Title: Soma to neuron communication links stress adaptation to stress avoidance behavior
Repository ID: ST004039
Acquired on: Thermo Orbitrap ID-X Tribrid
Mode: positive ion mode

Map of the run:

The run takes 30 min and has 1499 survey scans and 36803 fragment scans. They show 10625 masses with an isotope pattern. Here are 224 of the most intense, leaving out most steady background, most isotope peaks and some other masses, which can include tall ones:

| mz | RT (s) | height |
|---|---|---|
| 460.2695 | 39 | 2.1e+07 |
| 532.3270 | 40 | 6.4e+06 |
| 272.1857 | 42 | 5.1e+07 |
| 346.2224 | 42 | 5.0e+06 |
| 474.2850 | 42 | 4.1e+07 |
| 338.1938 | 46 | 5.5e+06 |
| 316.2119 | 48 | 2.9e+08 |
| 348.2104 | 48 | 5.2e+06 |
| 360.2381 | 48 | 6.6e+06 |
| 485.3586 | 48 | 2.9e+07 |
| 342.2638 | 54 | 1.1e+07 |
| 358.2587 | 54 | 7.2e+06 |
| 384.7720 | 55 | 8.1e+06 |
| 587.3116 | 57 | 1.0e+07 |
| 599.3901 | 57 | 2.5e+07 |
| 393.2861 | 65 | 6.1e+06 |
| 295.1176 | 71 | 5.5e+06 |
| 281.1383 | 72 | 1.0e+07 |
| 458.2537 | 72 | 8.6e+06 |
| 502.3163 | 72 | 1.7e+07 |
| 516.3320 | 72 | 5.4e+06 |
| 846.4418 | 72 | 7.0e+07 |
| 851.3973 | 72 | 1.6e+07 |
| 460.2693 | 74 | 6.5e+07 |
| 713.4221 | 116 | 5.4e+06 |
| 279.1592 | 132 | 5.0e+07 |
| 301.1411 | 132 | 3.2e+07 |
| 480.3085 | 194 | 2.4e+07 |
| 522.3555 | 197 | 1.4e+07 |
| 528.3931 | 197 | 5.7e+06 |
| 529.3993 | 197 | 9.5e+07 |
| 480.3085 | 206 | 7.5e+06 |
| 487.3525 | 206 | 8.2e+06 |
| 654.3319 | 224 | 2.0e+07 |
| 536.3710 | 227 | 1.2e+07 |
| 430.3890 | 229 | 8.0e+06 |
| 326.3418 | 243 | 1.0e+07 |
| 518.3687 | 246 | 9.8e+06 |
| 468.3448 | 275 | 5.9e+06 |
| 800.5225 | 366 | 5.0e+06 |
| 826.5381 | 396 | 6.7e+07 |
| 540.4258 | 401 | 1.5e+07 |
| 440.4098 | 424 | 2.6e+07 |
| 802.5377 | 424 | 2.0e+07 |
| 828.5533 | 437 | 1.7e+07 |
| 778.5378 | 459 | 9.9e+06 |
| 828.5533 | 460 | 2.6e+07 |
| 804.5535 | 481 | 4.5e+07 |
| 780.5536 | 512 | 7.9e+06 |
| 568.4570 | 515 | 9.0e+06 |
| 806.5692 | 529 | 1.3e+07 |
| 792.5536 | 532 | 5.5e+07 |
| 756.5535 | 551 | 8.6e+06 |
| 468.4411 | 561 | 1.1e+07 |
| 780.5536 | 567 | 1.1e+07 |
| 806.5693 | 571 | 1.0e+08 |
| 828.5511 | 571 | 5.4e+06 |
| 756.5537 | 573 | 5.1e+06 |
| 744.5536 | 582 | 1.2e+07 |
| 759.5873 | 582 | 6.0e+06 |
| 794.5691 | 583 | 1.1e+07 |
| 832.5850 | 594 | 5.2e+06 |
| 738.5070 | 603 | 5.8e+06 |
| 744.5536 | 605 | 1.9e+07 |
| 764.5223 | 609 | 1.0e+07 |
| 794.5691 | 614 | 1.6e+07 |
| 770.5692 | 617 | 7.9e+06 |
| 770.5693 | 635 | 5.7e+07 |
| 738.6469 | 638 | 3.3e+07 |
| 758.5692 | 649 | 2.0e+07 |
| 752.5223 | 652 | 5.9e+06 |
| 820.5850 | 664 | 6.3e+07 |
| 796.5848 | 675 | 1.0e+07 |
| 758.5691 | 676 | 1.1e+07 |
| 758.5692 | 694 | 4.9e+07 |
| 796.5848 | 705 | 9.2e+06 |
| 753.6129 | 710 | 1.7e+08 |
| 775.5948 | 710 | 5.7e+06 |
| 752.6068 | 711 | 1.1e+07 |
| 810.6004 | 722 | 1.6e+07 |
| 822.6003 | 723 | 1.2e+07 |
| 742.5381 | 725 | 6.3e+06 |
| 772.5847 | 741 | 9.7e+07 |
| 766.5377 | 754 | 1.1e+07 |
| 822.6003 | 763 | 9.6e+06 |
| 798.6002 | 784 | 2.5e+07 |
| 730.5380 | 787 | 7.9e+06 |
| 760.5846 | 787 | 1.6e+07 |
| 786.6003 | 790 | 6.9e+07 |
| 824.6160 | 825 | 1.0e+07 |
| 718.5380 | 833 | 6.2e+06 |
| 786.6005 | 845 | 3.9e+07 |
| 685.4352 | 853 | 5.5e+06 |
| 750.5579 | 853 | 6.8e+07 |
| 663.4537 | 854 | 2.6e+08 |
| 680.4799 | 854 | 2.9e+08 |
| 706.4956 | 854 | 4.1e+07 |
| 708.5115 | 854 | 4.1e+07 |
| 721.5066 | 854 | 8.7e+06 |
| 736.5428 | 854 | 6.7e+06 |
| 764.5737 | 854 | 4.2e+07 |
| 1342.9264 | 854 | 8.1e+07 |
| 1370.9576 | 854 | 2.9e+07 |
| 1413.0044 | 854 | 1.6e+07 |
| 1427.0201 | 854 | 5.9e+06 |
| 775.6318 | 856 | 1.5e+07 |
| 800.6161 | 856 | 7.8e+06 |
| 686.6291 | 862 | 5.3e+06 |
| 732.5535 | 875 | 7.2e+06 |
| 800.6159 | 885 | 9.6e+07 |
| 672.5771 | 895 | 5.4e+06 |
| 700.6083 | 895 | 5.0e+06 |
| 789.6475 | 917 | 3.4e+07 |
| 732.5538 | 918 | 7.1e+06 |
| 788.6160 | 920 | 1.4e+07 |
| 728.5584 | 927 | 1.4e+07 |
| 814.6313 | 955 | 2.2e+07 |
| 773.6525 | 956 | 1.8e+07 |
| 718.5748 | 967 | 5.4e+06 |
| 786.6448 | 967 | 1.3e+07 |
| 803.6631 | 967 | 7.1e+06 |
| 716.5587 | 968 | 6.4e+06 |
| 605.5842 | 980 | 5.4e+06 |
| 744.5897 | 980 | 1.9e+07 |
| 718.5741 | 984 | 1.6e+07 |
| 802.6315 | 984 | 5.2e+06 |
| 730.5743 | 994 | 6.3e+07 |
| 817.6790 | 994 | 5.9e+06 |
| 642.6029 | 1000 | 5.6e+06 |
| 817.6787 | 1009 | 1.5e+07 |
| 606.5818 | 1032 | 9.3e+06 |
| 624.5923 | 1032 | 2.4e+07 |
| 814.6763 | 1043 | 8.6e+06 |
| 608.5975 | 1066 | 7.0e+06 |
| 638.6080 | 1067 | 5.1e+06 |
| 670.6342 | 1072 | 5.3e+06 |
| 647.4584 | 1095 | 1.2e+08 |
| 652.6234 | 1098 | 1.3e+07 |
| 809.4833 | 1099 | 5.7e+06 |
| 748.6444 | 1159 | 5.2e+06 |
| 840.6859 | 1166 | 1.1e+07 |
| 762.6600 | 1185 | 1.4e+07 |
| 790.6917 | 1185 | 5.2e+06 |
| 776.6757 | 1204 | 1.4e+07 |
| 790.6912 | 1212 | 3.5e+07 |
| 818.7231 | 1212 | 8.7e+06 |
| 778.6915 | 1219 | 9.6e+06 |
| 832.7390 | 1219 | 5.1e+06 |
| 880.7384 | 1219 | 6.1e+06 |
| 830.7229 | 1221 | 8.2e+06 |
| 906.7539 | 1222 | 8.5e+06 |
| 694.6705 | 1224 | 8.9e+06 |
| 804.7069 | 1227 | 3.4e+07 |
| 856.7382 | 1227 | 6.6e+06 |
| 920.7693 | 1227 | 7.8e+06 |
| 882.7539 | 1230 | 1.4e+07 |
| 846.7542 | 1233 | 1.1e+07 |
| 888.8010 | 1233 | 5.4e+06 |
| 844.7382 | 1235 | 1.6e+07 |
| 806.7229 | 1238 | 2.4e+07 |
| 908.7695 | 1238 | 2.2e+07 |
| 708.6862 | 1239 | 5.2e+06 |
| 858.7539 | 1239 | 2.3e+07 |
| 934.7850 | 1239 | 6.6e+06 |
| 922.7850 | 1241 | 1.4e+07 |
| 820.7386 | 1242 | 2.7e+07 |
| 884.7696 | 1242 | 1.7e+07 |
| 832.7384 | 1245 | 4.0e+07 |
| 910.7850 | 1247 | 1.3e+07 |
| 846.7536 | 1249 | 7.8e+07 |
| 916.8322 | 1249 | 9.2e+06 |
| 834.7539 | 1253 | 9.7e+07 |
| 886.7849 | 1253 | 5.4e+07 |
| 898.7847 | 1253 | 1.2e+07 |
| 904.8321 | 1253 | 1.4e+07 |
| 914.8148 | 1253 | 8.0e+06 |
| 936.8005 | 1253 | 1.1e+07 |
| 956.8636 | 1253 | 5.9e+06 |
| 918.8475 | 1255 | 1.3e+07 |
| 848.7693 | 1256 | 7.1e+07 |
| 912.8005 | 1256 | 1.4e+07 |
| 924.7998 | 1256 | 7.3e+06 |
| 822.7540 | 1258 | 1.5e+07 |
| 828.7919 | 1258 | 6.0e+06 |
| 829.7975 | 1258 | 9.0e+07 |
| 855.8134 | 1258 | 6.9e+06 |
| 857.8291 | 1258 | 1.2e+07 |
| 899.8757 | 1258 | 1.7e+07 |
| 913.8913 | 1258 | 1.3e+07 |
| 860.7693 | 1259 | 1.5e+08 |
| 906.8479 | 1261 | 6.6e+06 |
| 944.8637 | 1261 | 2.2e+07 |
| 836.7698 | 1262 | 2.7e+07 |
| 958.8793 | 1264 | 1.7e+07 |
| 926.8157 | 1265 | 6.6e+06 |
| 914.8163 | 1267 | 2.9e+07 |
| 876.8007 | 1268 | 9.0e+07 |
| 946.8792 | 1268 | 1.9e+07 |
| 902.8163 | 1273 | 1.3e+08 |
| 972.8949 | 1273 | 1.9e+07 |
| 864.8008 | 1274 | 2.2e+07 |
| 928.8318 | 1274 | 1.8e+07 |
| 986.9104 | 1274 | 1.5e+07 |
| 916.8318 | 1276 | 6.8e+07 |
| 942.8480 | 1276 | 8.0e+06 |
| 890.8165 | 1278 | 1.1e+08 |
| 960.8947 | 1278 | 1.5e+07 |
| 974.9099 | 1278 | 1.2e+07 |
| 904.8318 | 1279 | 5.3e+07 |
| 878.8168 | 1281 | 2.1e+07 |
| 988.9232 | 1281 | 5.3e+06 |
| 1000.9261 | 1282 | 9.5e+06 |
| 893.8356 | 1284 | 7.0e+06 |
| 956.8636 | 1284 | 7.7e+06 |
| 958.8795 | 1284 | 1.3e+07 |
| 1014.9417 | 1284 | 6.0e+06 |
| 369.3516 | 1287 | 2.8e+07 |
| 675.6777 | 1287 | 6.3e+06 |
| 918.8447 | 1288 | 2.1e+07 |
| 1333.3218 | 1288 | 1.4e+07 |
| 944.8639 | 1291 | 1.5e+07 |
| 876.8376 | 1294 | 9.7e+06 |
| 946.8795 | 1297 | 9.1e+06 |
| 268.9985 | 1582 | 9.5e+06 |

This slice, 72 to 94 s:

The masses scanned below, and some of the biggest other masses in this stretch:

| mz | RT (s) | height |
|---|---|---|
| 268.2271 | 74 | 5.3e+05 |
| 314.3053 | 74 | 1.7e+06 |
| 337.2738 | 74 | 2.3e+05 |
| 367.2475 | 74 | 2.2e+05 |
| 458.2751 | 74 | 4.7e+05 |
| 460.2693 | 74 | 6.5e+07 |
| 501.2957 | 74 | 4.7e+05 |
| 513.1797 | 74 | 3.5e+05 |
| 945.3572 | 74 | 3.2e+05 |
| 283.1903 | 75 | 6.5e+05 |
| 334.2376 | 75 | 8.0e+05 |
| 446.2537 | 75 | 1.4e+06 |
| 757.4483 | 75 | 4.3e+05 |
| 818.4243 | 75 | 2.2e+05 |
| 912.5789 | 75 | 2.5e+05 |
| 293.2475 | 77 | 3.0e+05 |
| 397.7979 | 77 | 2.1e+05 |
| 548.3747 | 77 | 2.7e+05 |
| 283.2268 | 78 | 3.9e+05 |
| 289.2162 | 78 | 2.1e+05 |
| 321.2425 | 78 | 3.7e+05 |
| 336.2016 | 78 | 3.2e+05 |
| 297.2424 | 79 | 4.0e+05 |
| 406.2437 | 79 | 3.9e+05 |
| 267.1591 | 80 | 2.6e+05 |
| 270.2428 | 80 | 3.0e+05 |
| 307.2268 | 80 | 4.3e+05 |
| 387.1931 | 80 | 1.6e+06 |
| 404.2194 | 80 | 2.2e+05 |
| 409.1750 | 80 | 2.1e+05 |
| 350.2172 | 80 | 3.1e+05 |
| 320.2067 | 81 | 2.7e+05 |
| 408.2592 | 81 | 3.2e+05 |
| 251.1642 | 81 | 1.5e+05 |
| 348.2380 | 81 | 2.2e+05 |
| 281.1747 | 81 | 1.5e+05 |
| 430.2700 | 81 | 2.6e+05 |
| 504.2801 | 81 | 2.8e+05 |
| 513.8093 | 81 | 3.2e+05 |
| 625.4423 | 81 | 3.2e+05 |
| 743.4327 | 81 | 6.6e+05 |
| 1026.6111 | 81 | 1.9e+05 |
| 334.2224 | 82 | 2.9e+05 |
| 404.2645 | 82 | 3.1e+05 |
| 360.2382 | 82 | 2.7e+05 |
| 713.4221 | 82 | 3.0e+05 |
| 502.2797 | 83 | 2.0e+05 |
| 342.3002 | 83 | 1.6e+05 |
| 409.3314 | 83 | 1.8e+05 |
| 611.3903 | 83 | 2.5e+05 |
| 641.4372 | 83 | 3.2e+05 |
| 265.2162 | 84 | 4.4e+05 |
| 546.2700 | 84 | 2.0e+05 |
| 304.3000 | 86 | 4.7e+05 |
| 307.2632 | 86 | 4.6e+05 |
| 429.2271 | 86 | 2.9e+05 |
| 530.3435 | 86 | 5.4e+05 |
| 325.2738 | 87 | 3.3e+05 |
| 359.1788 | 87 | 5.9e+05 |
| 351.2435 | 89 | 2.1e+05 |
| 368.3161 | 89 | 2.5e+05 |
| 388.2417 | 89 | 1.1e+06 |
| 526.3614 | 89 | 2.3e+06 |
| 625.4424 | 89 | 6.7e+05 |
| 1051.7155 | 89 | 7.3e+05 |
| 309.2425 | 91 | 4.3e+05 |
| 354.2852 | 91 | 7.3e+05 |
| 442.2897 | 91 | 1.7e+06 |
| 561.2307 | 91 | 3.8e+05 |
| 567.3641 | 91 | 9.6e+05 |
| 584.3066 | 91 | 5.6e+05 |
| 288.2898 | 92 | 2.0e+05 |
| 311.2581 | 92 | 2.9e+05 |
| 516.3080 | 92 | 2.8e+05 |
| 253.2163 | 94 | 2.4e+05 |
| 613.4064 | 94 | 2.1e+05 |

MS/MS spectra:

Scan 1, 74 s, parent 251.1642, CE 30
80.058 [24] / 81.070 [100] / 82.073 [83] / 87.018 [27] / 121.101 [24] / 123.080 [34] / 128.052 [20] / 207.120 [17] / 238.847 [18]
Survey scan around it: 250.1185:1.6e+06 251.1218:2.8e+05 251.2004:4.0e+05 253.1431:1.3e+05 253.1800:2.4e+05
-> Composition C15H23O3+; not identified further.

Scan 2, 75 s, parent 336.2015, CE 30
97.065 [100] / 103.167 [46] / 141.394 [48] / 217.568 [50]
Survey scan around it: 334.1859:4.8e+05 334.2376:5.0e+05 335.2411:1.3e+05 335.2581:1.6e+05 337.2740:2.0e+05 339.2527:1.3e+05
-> Composition C15H30NO7+; not identified further. A better scan would help confirm this. Some main peaks are unassigned, so the spectrum may be mixed.

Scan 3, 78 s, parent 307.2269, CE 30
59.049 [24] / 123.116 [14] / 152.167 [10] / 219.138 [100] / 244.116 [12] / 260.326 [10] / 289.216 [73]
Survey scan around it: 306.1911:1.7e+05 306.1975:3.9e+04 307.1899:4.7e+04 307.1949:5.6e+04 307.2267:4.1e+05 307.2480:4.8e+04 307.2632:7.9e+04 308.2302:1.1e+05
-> C19H31O3+; most likely C19H30O3 as [M+H]+. No structure assigned. Estimated probability 0.88.
Assigned peaks: m/z 59.049 C3H7O+ | m/z 123.116 C9H15+ | m/z 219.138 C14H19O2+ (C5H12O lost) | m/z 289.216 C19H29O2+ (H2O lost)

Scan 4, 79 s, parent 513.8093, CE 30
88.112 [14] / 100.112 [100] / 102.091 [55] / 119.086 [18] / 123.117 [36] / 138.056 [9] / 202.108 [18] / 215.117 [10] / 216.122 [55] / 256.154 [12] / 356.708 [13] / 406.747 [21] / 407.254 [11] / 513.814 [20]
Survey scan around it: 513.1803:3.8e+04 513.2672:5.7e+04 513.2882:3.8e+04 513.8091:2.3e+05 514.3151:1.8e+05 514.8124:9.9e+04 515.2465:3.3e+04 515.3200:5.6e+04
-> Fragments with one fitting formula: 123.117 C9H15+, 119.086 C9H11+, 102.091 C5H12NO+, 100.112 C6H14N+, 88.112 C5H14N+. The spectrum may be mixed.

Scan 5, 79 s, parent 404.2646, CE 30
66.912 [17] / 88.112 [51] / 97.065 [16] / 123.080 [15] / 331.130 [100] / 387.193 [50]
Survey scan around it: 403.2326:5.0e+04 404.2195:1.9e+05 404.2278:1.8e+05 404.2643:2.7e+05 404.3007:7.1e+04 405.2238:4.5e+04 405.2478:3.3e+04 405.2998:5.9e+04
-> Tentative composition C20H38NO7+. A better scan would help confirm this. Some main peaks are unassigned, so the spectrum may be mixed. The spectrum may be mixed.

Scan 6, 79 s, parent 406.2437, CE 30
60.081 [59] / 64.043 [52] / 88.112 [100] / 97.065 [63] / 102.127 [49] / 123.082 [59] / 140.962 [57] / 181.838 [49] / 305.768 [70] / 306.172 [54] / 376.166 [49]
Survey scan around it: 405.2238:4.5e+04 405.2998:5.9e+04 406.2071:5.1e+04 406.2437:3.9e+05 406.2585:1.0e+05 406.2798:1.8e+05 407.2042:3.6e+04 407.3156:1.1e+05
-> Tentative composition C19H36NO8+. A better scan would help confirm this.

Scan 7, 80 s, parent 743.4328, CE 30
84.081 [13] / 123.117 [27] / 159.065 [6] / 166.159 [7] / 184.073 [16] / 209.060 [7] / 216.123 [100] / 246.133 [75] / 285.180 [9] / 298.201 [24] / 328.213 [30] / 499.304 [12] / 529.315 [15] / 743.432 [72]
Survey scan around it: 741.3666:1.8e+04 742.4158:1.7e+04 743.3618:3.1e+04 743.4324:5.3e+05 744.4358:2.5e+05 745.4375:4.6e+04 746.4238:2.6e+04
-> Fragments with one fitting formula: 159.065 C7H11O4+, 123.117 C9H15+, 84.081 C5H10N+.

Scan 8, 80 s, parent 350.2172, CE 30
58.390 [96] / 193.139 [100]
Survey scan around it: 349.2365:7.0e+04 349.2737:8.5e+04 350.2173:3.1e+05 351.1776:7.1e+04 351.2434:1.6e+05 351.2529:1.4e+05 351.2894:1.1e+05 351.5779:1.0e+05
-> Tentative composition C16H32NO7+. A better scan would help confirm this. Some main peaks are unassigned, so the spectrum may be mixed.

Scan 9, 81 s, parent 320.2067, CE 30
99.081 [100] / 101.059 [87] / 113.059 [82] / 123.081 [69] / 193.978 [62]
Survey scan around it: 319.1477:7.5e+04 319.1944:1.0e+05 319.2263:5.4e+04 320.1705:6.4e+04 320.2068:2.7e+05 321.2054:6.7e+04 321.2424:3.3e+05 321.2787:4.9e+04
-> Tentative composition C15H30NO6+. Estimated probability 0.81.
Assigned peaks: m/z 99.081 C6H11O+ | m/z 101.059 C5H9O2+ | m/z 113.059 C6H9O2+

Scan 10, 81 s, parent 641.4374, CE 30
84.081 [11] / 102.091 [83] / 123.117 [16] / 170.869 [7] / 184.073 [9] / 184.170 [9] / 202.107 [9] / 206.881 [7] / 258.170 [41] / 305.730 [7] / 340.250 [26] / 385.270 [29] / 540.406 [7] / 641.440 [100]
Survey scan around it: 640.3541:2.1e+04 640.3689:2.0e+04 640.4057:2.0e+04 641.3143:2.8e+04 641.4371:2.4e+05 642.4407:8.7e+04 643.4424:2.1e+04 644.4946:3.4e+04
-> Candidate ion formulas, none certain: C34H61N2O9+, score 0.65. If C34H61N2O9+: fragments: 385.270 C20H37N2O5+, 258.170 C13H24NO4+, 202.107 C9H16NO4+, 184.170 C11H22NO+, 123.117 C9H15+, 102.091 C5H12NO+, 84.081 C5H10N+.

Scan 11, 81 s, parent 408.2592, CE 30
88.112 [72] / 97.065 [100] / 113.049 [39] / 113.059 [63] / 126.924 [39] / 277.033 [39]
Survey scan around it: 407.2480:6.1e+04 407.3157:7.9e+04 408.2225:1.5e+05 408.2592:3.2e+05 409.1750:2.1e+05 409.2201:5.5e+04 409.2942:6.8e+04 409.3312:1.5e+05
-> Tentative composition C19H38NO8+. A better scan would help confirm this. Estimated probability 0.71. The spectrum may be mixed.
Assigned peaks: m/z 97.065 C6H9O+ | m/z 113.059 C6H9O2+

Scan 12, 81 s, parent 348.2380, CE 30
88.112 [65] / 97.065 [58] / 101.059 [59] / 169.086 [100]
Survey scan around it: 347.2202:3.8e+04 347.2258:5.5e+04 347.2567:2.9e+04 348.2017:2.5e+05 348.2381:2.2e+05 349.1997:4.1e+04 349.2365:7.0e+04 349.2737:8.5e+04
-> Tentative composition C17H34NO6+. Estimated probability 0.57. The spectrum may be mixed.
Assigned peaks: m/z 88.112 C5H14N+ | m/z 97.065 C6H9O+ | m/z 101.059 C5H9O2+ | m/z 169.086 C9H13O3+

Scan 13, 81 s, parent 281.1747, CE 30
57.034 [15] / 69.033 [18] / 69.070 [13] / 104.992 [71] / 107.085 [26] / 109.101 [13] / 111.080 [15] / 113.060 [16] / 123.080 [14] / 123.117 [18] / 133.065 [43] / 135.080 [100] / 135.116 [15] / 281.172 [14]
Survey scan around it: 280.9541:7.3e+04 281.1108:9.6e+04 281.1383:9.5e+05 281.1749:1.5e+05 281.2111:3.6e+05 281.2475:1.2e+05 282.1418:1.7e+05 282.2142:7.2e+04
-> Composition C16H25O4+; not identified further. Estimated probability 0.96.
Assigned peaks: m/z 57.034 C3H5O+ | m/z 69.033 C4H5O+ | m/z 69.070 C5H9+ | m/z 107.085 C8H11+ | m/z 109.101 C8H13+ | m/z 111.080 C7H11O+ | m/z 113.060 C6H9O2+ | m/z 123.080 C8H11O+ | m/z 123.117 C9H15+ | m/z 133.065 C9H9O+ | m/z 135.080 C9H11O+ | m/z 135.116 C10H15+ | m/z 281.172 C16H25O4+ precursor

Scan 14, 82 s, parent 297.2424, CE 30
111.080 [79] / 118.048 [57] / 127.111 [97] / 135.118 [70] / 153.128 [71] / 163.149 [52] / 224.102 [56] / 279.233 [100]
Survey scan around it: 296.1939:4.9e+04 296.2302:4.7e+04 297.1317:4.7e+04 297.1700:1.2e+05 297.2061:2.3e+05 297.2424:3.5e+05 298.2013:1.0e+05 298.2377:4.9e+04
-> Composition C18H33O3+; not identified further. Estimated probability 1.00. The spectrum may be mixed.
Assigned peaks: m/z 111.080 C7H11O+ | m/z 127.111 C8H15O+ | m/z 135.118 C10H15+ | m/z 153.128 C10H17O+ | m/z 163.149 C12H19+

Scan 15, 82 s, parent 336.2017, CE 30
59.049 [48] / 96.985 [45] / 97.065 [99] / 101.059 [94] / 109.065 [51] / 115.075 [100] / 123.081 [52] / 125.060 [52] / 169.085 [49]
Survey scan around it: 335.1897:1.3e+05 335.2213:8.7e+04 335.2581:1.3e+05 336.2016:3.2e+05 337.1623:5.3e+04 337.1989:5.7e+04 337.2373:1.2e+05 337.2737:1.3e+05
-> C15H30NO7+; most likely C15H26O7 as [M+NH4]+. No structure assigned. Estimated probability 0.84.
Assigned peaks: m/z 59.049 C3H7O+ | m/z 97.065 C6H9O+ | m/z 101.059 C5H9O2+ | m/z 109.065 C7H9O+ | m/z 115.075 C6H11O2+ | m/z 125.060 C7H9O2+ | m/z 169.085 C9H13O3+

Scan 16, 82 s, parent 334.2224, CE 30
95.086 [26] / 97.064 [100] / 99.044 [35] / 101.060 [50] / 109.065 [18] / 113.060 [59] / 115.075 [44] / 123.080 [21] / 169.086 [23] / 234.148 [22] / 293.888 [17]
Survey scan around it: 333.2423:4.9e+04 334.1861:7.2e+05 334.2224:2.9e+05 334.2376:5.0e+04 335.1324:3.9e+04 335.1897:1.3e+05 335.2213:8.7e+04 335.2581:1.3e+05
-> Composition C16H32NO6+; not identified further. A better scan would help confirm this. Estimated probability 0.93. The spectrum may be mixed.
Assigned peaks: m/z 95.086 C7H11+ | m/z 97.064 C6H9O+ | m/z 99.044 C5H7O2+ | m/z 101.060 C5H9O2+ | m/z 109.065 C7H9O+ | m/z 113.060 C6H9O2+ | m/z 115.075 C6H11O2+ | m/z 123.080 C8H11O+ | m/z 169.086 C9H13O3+ | m/z 234.148 C14H20NO2+

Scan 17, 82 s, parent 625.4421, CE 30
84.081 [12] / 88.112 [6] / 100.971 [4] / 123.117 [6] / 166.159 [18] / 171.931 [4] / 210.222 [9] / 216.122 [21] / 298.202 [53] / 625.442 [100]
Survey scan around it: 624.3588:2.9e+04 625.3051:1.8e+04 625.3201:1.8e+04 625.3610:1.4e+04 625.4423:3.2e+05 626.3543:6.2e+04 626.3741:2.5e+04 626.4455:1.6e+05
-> Fragments with one fitting formula: 88.112 C5H14N+, 84.081 C5H10N+. Often a marker: 84.081 (lysine or pipecolate immonium); isomers are possible.

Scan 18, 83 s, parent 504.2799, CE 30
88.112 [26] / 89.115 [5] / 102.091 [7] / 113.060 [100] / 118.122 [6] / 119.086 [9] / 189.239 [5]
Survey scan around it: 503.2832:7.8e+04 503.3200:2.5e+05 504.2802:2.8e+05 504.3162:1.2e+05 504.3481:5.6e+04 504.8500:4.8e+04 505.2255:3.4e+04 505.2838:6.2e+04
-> Candidate ion formulas, none certain: C24H42NO10+, score 0.77. If C24H42NO10+: assigned ions: 119.086 C9H11+, 113.060 C6H9O2+.

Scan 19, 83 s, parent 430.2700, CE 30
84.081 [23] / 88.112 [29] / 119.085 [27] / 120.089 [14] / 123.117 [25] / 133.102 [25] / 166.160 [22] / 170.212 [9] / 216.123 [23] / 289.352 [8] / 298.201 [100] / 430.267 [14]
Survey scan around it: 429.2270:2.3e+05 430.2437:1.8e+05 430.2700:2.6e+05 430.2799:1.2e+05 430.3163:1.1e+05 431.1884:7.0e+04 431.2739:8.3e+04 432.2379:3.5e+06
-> Candidate ion formulas, none certain: C24H36N3O4+, score 0.66. The first would be C24H35N3O4 as [M+H]+. If C24H36N3O4+: peaks explained: 298.201 C16H28NO4+, 216.123 C10H18NO4+, 166.160 C11H20N+, 133.102 C10H13+, 123.117 C9H15+, 119.085 C9H11+, 88.112 C5H14N+, 84.081 C5H10N+. The spectrum may be mixed.

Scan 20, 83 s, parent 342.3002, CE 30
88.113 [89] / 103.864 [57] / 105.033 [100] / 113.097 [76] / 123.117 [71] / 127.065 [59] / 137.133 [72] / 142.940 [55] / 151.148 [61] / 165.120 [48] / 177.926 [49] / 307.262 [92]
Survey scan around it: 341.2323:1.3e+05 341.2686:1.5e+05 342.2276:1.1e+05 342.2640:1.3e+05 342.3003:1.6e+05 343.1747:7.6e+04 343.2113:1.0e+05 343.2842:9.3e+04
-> Tentative composition C20H40NO3+. Estimated probability 0.83. The spectrum may be mixed.
Chance of each structure for C20H36O3 [M+NH4]+: CC(CCC1C(C)(O)CCC2C(C)(C)CCCC21C)CC(=O)O, p=6% | C=C1CCC2C(C)(C)CCCC2(C)C1CCC(C)(O)C(O)CO, p=5% | other, p=89%
Assigned peaks: m/z 88.113 C5H14N+ | m/z 105.033 C7H5O+ | m/z 113.097 C7H13O+ | m/z 123.117 C9H15+ | m/z 151.148 C11H19+ | m/z 307.262 C20H35O2+ (H2O + NH3 lost)

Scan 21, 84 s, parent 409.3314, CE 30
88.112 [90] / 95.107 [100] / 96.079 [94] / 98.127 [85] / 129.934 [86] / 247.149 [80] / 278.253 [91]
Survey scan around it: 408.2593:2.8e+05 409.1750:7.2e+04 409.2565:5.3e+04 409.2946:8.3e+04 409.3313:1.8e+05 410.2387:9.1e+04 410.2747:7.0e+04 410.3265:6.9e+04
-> Tentative composition C25H45O4+. A better scan would help confirm this. Some main peaks are unassigned, so the spectrum may be mixed. The spectrum may be mixed.

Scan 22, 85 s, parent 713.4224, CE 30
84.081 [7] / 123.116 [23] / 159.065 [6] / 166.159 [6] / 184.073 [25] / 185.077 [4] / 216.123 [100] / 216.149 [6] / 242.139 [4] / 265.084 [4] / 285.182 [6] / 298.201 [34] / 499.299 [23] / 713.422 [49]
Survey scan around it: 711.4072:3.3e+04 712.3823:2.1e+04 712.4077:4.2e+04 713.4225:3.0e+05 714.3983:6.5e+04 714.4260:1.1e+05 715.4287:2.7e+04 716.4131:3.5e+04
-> Fragments with one fitting formula: 166.159 C11H20N+, 159.065 C7H11O4+, 123.116 C9H15+, 84.081 C5H10N+.

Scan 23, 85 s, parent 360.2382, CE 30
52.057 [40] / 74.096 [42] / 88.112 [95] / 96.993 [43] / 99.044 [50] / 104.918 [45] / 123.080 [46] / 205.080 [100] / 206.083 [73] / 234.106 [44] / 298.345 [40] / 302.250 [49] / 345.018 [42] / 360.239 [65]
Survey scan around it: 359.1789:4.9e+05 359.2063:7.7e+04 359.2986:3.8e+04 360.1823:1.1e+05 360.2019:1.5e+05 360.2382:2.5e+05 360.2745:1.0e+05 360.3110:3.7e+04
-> Tentative composition C18H34NO6+. A better scan would help confirm this. The spectrum may be mixed.

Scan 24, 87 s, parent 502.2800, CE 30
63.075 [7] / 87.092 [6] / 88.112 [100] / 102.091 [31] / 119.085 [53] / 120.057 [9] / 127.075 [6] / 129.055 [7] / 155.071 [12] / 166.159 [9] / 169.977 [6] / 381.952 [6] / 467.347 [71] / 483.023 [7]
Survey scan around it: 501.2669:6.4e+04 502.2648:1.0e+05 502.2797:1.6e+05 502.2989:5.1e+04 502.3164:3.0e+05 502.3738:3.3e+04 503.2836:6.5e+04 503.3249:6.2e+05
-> Fragments with one fitting formula: 166.159 C11H20N+, 127.075 C7H11O2+, 119.085 C9H11+, 102.091 C5H12NO+, 88.112 C5H14N+. The spectrum may be mixed.

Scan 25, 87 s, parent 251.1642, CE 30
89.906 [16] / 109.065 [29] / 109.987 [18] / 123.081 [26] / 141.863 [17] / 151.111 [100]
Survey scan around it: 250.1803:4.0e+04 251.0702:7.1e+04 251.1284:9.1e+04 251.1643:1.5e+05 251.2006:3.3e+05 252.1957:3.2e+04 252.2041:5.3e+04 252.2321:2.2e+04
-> Tentative composition C15H23O3+. Estimated probability 0.82. The spectrum may be mixed.
Assigned peaks: m/z 109.065 C7H9O+ | m/z 151.111 C10H15O+

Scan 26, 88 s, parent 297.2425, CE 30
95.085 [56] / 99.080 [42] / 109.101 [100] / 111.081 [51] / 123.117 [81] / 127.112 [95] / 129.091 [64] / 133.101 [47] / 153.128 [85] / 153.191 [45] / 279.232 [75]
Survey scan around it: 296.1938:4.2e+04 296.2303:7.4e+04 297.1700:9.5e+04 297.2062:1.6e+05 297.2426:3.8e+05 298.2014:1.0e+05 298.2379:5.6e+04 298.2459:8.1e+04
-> Composition C18H33O3+; not identified further. Estimated probability 0.99.
Assigned peaks: m/z 95.085 C7H11+ | m/z 99.080 C6H11O+ | m/z 109.101 C8H13+ | m/z 111.081 C7H11O+ | m/z 123.117 C9H15+ | m/z 127.112 C8H15O+ | m/z 129.091 C7H13O2+ | m/z 133.101 C10H13+ | m/z 153.128 C10H17O+ | m/z 279.232 C18H31O2+ (H2O lost)

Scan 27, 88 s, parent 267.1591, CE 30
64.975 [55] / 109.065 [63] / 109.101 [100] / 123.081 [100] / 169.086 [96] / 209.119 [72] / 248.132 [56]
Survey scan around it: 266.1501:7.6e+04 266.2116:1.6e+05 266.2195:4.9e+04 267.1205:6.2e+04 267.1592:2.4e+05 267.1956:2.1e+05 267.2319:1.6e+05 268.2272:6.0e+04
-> Tentative composition C15H23O4+. Estimated probability 0.79. The spectrum may be mixed.
Assigned peaks: m/z 109.065 C7H9O+ | m/z 109.101 C8H13+ | m/z 123.081 C8H11O+ | m/z 169.086 C9H13O3+ (C6H10O lost)

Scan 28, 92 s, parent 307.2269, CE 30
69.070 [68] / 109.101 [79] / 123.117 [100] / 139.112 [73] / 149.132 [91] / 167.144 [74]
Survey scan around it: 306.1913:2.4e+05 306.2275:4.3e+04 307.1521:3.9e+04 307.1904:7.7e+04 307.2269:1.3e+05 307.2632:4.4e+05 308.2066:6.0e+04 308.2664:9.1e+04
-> Composition C19H31O3+; not identified further. Estimated probability 0.99.
Assigned peaks: m/z 69.070 C5H9+ | m/z 109.101 C8H13+ | m/z 123.117 C9H15+ | m/z 139.112 C9H15O+ | m/z 149.132 C11H17+ | m/z 167.144 C11H19O+

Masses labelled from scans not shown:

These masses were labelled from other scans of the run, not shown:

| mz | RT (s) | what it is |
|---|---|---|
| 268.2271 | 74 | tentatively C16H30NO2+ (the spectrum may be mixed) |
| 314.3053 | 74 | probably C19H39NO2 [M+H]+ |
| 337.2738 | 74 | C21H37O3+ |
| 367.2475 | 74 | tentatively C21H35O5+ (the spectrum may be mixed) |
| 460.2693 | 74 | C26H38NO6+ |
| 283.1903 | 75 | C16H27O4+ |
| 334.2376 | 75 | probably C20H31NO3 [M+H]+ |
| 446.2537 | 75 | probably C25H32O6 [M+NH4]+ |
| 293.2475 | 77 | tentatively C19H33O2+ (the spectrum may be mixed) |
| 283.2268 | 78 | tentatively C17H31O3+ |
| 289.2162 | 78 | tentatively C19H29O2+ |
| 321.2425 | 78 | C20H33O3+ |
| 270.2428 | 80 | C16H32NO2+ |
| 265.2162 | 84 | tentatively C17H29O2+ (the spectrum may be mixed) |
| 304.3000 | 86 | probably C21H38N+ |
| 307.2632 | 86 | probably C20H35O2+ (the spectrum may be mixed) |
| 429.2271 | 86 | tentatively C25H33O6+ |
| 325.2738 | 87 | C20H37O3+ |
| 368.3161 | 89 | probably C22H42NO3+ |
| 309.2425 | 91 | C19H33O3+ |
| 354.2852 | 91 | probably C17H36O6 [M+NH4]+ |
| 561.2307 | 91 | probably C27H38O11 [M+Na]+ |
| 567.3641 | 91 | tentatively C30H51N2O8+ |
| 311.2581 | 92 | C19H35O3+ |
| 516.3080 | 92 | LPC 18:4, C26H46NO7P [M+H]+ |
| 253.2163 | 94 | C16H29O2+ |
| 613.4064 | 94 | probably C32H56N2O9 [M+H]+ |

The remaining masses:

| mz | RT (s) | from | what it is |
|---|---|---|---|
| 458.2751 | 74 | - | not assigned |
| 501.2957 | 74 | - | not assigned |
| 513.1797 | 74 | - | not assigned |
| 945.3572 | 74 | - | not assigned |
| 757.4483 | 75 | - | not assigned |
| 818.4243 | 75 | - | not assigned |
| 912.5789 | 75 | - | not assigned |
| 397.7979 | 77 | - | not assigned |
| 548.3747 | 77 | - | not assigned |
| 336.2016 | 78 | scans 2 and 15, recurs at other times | probably C15H26O7 [M+NH4]+ (perhaps background, or a peak's tail) |
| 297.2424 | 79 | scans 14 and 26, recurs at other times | C18H33O3+ (the spectrum may be mixed) (perhaps background, or a peak's tail) |
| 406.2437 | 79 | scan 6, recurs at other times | tentatively C19H36NO8+ (perhaps background, or a peak's tail) |
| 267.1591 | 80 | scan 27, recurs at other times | tentatively C15H23O4+ (the spectrum may be mixed) (perhaps background, or a peak's tail) |
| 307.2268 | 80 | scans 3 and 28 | probably C19H30O3 [M+H]+ |
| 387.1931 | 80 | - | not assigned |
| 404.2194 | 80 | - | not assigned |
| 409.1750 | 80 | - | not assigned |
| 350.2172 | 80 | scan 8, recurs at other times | tentatively C16H32NO7+ (the spectrum may be mixed) (perhaps background, or a peak's tail) |
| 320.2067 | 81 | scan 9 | tentatively C15H30NO6+ |
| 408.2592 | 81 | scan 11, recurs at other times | tentatively C19H38NO8+ (the spectrum may be mixed) (perhaps background, or a peak's tail) |
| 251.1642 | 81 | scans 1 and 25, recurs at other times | probably C15H23O3+ (perhaps background, or a peak's tail) |
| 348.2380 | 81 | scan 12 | tentatively C17H34NO6+ (the spectrum may be mixed) |
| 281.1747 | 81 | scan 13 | C16H25O4+ |
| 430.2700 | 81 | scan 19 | not assigned |
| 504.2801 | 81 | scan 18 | not assigned |
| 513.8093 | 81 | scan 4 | not assigned |
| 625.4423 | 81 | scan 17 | not assigned |
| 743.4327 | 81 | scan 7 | not assigned |
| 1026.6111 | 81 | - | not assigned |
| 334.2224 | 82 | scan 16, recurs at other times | probably C16H32NO6+ (the spectrum may be mixed) (perhaps background, or a peak's tail) |
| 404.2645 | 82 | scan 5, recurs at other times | tentatively C20H38NO7+ (the spectrum may be mixed) (perhaps background, or a peak's tail) |
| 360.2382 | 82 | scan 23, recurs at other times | tentatively C18H34NO6+ (the spectrum may be mixed) (perhaps background, or a peak's tail) |
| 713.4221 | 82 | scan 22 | not assigned |
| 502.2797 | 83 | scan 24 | not assigned |
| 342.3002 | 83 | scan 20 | tentatively C20H40NO3+ (the spectrum may be mixed) |
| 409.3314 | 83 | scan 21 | tentatively C25H45O4+ (the spectrum may be mixed) |
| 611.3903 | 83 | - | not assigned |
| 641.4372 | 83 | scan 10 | not assigned |
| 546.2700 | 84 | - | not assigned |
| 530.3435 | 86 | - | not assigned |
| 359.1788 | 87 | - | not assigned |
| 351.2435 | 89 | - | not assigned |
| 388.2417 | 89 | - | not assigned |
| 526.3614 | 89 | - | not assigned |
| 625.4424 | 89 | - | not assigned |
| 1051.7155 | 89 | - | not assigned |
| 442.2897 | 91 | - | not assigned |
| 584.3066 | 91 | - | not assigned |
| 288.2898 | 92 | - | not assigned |